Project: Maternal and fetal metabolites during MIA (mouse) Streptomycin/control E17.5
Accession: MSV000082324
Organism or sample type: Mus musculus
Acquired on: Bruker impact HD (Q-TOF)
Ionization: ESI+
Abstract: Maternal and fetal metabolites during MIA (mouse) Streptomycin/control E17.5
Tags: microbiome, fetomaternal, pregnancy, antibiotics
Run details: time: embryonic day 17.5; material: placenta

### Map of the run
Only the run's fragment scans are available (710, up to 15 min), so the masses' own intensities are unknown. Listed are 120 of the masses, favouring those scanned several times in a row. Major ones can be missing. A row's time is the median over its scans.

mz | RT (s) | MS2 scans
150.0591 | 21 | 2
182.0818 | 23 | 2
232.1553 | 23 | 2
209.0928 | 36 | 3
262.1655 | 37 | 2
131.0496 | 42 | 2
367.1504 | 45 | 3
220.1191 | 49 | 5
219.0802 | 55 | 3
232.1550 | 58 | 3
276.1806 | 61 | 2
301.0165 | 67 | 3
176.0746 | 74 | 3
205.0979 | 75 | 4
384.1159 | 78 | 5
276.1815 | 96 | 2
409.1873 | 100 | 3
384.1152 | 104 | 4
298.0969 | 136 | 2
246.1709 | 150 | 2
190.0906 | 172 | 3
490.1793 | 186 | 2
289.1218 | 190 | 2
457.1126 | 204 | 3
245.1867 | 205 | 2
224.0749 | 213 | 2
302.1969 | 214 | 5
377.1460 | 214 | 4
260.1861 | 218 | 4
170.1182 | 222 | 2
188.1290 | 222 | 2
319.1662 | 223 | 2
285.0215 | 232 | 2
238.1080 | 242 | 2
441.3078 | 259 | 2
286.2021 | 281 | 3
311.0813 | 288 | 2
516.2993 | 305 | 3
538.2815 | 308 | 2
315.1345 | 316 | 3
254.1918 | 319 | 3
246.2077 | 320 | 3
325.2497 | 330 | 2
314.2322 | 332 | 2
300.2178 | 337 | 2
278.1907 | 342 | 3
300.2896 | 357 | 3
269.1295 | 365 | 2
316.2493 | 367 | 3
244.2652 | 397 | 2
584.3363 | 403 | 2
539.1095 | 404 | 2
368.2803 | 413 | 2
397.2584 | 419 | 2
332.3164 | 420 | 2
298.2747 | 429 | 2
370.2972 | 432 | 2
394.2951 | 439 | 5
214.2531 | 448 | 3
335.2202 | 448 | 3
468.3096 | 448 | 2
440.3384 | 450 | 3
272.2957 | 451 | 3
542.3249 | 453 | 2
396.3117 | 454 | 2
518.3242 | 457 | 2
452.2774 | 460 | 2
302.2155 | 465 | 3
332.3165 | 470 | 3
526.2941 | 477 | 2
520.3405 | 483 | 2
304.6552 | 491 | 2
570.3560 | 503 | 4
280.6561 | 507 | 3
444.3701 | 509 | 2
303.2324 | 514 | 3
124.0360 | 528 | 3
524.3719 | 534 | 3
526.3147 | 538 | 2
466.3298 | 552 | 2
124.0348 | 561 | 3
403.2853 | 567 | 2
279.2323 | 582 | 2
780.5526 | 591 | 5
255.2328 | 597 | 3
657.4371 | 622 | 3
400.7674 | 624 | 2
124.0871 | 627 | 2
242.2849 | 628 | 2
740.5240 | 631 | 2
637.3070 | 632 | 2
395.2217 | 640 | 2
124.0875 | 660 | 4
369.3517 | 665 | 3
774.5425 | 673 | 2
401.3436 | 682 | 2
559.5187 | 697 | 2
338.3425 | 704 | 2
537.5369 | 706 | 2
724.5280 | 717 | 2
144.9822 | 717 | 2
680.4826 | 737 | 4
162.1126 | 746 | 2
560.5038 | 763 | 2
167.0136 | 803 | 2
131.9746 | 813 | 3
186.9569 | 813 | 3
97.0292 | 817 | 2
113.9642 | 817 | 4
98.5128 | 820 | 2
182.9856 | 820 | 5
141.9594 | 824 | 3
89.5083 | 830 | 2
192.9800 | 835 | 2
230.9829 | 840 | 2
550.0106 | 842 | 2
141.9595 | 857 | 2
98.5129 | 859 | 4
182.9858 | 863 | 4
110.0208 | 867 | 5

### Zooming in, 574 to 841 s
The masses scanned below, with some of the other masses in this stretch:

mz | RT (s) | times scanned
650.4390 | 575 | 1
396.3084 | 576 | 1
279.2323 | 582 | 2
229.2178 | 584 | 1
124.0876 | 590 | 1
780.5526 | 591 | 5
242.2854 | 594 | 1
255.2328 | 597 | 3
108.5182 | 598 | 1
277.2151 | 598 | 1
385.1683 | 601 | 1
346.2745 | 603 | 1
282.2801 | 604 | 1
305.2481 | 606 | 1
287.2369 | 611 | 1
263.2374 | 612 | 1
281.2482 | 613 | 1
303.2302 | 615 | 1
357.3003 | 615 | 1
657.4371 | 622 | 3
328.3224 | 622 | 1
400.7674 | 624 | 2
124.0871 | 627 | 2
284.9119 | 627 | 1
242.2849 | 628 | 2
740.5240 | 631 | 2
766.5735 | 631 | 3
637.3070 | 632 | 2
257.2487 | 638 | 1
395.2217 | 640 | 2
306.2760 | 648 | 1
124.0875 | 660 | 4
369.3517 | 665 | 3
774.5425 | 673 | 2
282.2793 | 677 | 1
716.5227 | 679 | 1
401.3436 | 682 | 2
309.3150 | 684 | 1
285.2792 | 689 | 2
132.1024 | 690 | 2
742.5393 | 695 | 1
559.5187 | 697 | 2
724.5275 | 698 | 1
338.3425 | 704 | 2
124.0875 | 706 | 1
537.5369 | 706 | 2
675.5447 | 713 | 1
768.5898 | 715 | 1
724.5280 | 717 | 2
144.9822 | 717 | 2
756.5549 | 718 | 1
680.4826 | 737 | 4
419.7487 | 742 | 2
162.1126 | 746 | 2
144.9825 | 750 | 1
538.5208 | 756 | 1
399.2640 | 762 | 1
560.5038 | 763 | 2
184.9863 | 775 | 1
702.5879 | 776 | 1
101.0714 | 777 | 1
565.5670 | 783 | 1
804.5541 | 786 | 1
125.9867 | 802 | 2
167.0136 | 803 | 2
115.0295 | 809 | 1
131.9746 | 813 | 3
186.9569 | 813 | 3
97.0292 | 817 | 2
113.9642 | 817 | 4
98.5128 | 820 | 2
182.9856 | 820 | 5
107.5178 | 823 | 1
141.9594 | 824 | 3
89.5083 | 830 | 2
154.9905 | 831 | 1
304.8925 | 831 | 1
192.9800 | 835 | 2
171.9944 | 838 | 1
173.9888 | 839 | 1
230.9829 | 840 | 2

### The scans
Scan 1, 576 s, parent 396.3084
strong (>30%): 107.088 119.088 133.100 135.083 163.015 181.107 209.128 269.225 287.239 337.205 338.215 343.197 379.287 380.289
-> Best ion formula, uncertain: C21H43NNaO4+. This ion alone may not settle the call.

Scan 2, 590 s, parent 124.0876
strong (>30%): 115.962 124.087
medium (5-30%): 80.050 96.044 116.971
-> Best ion formula, uncertain: C6H10N3+. This scan alone may not settle the call.

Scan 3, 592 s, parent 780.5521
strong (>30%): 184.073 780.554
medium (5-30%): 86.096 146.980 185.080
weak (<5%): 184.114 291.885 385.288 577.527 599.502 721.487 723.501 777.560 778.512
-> Likely formula C44H78NO8P ([M+H]+, ion C44H79NO8P+). Class: Glycerophospholipids.
Annotated peaks: m/z 86.096 C5H12N+; m/z 184.073 C5H15NO4P+; m/z 721.487 C41H70O8P+ (loss of C3H9N); m/z 780.554 C44H79NO8P+ (precursor)

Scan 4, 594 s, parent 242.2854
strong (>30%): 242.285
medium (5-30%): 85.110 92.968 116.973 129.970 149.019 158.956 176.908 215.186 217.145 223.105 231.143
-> Best ion formula, uncertain: C16H36N+. This scan alone may not settle the call.

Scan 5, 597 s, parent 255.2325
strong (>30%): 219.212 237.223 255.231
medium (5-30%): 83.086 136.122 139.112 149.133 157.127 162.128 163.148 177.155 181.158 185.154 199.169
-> A weak lead: FA 16:1, C16H30O2, [M+H]+.
Annotated peaks: m/z 83.086 C6H11+; m/z 139.112 C9H15O+; m/z 185.154 C11H21O2+ (loss of C5H10); m/z 219.212 C16H27+ (loss of 2 H2O); m/z 237.223 C16H29O+ (loss of H2O); m/z 255.231 C16H31O2+ (precursor)

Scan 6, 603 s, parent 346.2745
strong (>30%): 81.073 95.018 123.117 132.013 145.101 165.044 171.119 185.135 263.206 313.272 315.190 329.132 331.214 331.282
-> Best ion formula, uncertain: C22H36NO2+. Some main peaks are unassigned, so the spectrum may be mixed.

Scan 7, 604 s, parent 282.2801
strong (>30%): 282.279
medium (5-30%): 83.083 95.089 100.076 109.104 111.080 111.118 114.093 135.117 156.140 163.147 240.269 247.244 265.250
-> Precursor loses H2O + NH3 to 247.244, C2H2O to 240.269.

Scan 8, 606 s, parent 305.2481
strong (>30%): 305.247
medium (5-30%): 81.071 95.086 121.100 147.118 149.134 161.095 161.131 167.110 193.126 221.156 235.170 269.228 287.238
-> Probably FA 20:4, C20H32O2, as [M+H]+.

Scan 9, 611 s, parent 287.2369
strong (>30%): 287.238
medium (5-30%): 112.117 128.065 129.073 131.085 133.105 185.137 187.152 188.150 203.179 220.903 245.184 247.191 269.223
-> Composition C20H31O+; not identified further. This scan alone may not settle the call.

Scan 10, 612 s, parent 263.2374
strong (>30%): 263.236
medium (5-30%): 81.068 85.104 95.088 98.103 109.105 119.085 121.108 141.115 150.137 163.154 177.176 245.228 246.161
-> Precursor loses H2O to 245.228.

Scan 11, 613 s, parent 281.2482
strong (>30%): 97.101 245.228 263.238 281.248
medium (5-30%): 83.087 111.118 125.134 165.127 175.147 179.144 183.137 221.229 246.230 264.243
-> Likely formula C18H32O2 ([M+H]+, ion C18H33O2+).
Annotated peaks: m/z 83.087 C6H11+; m/z 97.101 C7H13+; m/z 111.118 C8H15+; m/z 165.127 C11H17O+; m/z 179.144 C12H19O+; m/z 245.228 C18H29+ (loss of 2 H2O); m/z 263.238 C18H31O+ (loss of H2O); m/z 281.248 C18H33O2+ (precursor)

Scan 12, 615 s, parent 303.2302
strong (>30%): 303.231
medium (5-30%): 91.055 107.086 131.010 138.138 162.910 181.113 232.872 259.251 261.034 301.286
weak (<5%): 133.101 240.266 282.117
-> Appears at about the same time as scan 11, and together they fit one molecule, C18H32O2, as [M+H]+ there and [M+Na]+ here. That would make the ion C18H32NaO2+.

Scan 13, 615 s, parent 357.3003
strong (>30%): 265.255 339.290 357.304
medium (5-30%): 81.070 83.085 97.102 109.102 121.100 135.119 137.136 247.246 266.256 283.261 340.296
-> Composition C21H41O4+; not identified further. This scan alone may not settle the call.

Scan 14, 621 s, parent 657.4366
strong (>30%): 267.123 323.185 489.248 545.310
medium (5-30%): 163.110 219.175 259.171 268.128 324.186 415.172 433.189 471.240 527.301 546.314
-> Composition C39H61O8+; not identified further. This scan alone may not settle the call.

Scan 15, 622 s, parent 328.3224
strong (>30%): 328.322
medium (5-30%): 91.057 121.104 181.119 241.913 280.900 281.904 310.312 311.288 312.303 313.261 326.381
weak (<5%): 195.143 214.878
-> Best ion formula, uncertain: C20H42NO2+. This scan alone may not settle the call.

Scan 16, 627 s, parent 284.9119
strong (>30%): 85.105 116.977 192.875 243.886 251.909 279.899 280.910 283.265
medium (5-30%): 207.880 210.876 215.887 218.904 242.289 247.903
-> Likely inorganic or metal-containing ion.

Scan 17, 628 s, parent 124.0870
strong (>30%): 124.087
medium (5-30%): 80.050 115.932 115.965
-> Likely formula C6H9N3 ([M+H]+, ion C6H10N3+).

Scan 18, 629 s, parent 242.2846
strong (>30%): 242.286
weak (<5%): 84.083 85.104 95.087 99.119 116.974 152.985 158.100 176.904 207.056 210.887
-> Best ion formula, uncertain: C16H36N+.

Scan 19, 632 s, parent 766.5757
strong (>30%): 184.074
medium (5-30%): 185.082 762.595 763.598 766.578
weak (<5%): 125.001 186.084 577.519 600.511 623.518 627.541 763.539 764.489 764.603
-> Lipid: PC O-36:5 (C44H80NO7P, [M+H]+).
Annotated peaks: m/z 184.074 C5H15NO4P+; m/z 185.082 C9H13O4+; m/z 766.578 C44H81NO7P+ (precursor)

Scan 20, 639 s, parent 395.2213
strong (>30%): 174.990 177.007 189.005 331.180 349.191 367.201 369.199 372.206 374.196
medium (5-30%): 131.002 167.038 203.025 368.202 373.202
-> Probably not a sample metabolite as such: iron adduct ion, FeC17H38N3O2Na+.

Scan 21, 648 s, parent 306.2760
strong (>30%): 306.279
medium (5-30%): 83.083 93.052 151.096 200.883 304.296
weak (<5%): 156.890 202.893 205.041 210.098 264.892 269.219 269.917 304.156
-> Best ion formula, uncertain: C18H37NNaO+. This ion alone may not settle the call.

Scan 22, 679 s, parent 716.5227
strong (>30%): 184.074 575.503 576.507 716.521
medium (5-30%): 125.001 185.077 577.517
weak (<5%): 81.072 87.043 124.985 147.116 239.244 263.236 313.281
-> Composition C39H75NO8P+; not identified further. This scan alone may not settle the call.

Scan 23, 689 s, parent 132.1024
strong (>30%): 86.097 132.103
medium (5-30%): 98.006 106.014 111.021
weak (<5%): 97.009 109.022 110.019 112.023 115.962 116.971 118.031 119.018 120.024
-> Likely formula C6H13NO2 ([M+H]+, ion C6H14NO2+).
Structure candidates for C6H13NO2 [M+H]+, most likely first: Leucine, CC(C)CC(N)C(=O)O: 25%; Isoleucine, CCC(C)C(N)C(=O)O: 7%; not listed: 68%
Annotated peaks: m/z 86.097 C5H12N+ (loss of CH2O2); m/z 132.103 C6H14NO2+ (precursor)

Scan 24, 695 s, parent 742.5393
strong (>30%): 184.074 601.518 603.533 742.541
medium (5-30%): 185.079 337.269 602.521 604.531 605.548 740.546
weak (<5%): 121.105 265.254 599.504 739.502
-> Composition C41H77NO8P+; not identified further.
Annotated peaks: m/z 184.074 C5H15NO4P+; m/z 265.254 C18H33O+; m/z 742.541 C41H77NO8P+ (precursor)

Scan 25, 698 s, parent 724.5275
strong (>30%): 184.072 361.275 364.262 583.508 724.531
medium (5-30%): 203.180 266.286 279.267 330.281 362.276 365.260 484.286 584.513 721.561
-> Composition C41H75NO7P+; not identified further.
Annotated peaks: m/z 203.180 C15H23+; m/z 266.286 C18H36N+; m/z 330.281 C22H36NO+; m/z 361.275 C23H37O3+; m/z 364.262 C18H39NO4P+; m/z 484.286 C25H43NO6P+; m/z 724.531 C41H75NO7P+ (precursor)

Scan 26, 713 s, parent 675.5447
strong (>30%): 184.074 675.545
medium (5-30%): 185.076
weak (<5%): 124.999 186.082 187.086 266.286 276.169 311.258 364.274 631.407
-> Lipid: SM 32:1;O2 (C37H75N2O6P, [M+H]+). Only the total of carbons and double bonds is known.
Annotated peaks: m/z 184.074 C5H15NO4P+; m/z 675.545 C37H76N2O6P+ (precursor)

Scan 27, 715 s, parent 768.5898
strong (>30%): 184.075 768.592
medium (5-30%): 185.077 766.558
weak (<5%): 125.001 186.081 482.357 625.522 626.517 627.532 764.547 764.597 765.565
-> Level 3: PC O-36:4 | C44H82NO7P | [M+H]+.
Annotated peaks: m/z 184.075 C5H15NO4P+; m/z 768.592 C44H83NO7P+ (precursor)

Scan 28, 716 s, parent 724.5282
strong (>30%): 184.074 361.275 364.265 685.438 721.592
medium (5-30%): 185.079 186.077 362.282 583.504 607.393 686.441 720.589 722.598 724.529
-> Composition C41H75NO7P+; not identified further.
Annotated peaks: m/z 184.074 C5H15NO4P+; m/z 361.275 C23H37O3+; m/z 362.282 C23H38O3+•; m/z 364.265 C25H34NO+; m/z 724.529 C41H75NO7P+ (precursor)

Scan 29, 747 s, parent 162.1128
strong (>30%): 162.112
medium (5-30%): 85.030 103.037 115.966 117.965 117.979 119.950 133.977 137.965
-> Best ion formula, uncertain: C7H16NO3+.

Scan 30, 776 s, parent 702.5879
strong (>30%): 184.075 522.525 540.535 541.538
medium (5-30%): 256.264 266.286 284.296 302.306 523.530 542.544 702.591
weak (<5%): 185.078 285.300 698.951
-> Precursor loses C6H10O5 to 540.535, C6H12O6 to 522.525.

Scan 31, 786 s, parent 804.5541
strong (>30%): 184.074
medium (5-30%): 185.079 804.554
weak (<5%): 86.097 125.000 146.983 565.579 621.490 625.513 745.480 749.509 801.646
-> Lipid PC 38:7 (C46H78NO8P, [M+H]+); chains and positions are not fixed.
Annotated peaks: m/z 184.074 C5H15NO4P+; m/z 804.554 C46H79NO8P+ (precursor)

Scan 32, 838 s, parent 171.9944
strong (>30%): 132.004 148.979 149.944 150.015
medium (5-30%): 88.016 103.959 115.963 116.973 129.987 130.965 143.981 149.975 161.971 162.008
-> Likely inorganic or metal-containing ion.

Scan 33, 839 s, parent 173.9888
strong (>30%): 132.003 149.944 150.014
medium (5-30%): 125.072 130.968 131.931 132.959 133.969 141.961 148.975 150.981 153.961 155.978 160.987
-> Likely inorganic or metal-containing ion.

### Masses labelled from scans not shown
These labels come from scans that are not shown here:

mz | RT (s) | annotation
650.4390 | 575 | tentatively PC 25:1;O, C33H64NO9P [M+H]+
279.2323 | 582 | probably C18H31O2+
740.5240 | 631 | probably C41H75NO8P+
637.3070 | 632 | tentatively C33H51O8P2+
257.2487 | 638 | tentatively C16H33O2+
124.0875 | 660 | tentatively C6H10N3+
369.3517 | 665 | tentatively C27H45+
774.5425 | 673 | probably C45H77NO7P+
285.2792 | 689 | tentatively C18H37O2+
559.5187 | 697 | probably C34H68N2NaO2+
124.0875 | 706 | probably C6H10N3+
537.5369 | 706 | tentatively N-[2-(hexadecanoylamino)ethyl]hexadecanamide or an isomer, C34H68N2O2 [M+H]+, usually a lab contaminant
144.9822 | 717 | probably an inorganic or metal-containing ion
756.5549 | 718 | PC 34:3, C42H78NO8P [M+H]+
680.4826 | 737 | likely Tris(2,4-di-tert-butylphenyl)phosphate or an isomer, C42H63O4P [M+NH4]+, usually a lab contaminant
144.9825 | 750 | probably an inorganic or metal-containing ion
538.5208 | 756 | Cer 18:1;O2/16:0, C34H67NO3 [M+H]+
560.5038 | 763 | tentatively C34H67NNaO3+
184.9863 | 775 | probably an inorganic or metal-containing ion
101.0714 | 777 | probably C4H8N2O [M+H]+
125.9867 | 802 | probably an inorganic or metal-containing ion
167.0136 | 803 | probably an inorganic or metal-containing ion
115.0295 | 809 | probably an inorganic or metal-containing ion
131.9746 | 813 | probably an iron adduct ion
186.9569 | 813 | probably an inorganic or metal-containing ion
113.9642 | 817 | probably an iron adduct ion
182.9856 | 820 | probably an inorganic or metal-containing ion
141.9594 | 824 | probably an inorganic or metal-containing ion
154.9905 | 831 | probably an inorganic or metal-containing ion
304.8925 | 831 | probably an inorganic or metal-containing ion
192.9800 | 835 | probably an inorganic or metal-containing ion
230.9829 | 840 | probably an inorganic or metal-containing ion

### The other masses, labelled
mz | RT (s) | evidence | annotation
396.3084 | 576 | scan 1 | tentatively C21H43NNaO4+
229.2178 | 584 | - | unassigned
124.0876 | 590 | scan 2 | tentatively C6H10N3+
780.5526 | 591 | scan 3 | probably C44H78NO8P [M+H]+
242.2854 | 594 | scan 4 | tentatively C16H36N+
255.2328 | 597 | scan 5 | tentatively FA 16:1, C16H30O2 [M+H]+
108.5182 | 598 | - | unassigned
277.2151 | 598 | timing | probably [M+Na]+ of the molecule that gives 255.2328 (tentatively FA 16:1)
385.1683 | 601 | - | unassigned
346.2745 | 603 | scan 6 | tentatively C22H36NO2+ (the spectrum may be mixed)
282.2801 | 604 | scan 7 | unassigned
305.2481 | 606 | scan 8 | likely FA 20:4, C20H32O2 [M+H]+
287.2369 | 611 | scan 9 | probably C20H31O+
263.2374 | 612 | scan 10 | unassigned
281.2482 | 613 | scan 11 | probably C18H32O2 [M+H]+
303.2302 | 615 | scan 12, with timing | probably [M+Na]+ of the molecule that gives 281.2482 (C18H32O2)
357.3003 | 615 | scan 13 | probably C21H41O4+
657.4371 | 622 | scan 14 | probably C39H61O8+
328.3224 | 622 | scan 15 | tentatively C20H42NO2+
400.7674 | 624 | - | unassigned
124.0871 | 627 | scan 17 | probably C6H9N3 [M+H]+
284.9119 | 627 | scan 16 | probably an inorganic or metal-containing ion
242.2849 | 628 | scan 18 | tentatively C16H36N+
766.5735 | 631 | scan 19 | PC O-36:5, C44H80NO7P [M+H]+
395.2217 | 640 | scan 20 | probably an iron adduct ion
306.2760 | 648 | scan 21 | tentatively C18H37NNaO+
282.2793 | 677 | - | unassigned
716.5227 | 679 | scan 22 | probably C39H75NO8P+
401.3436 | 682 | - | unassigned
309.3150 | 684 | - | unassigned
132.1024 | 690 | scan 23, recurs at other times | probably C6H13NO2 [M+H]+ (perhaps background, or a peak's tail)
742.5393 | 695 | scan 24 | C41H77NO8P+
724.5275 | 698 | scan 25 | C41H75NO7P+
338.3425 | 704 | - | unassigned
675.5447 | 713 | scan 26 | SM 32:1;O2, C37H75N2O6P [M+H]+
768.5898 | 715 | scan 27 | PC O-36:4, C44H82NO7P [M+H]+
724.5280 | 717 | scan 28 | C41H75NO7P+
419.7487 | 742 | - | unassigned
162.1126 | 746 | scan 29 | tentatively C7H16NO3+
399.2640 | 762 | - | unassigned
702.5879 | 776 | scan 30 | unassigned
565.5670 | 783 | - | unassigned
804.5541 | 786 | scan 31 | PC 38:7, C46H78NO8P [M+H]+
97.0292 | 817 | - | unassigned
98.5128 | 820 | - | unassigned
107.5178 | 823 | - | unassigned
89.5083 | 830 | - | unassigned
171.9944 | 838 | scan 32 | probably an inorganic or metal-containing ion
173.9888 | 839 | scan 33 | probably an inorganic or metal-containing ion

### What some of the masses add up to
- At 597 s, 2 masses probably come from one molecule, tentatively FA 16:1 (C16H30O2): 255.2328 [M+H]+ and 277.2151 [M+Na]+.
- At 613 s, 2 masses probably come from one molecule, C18H32O2: 281.2482 [M+H]+ and 303.2302 [M+Na]+.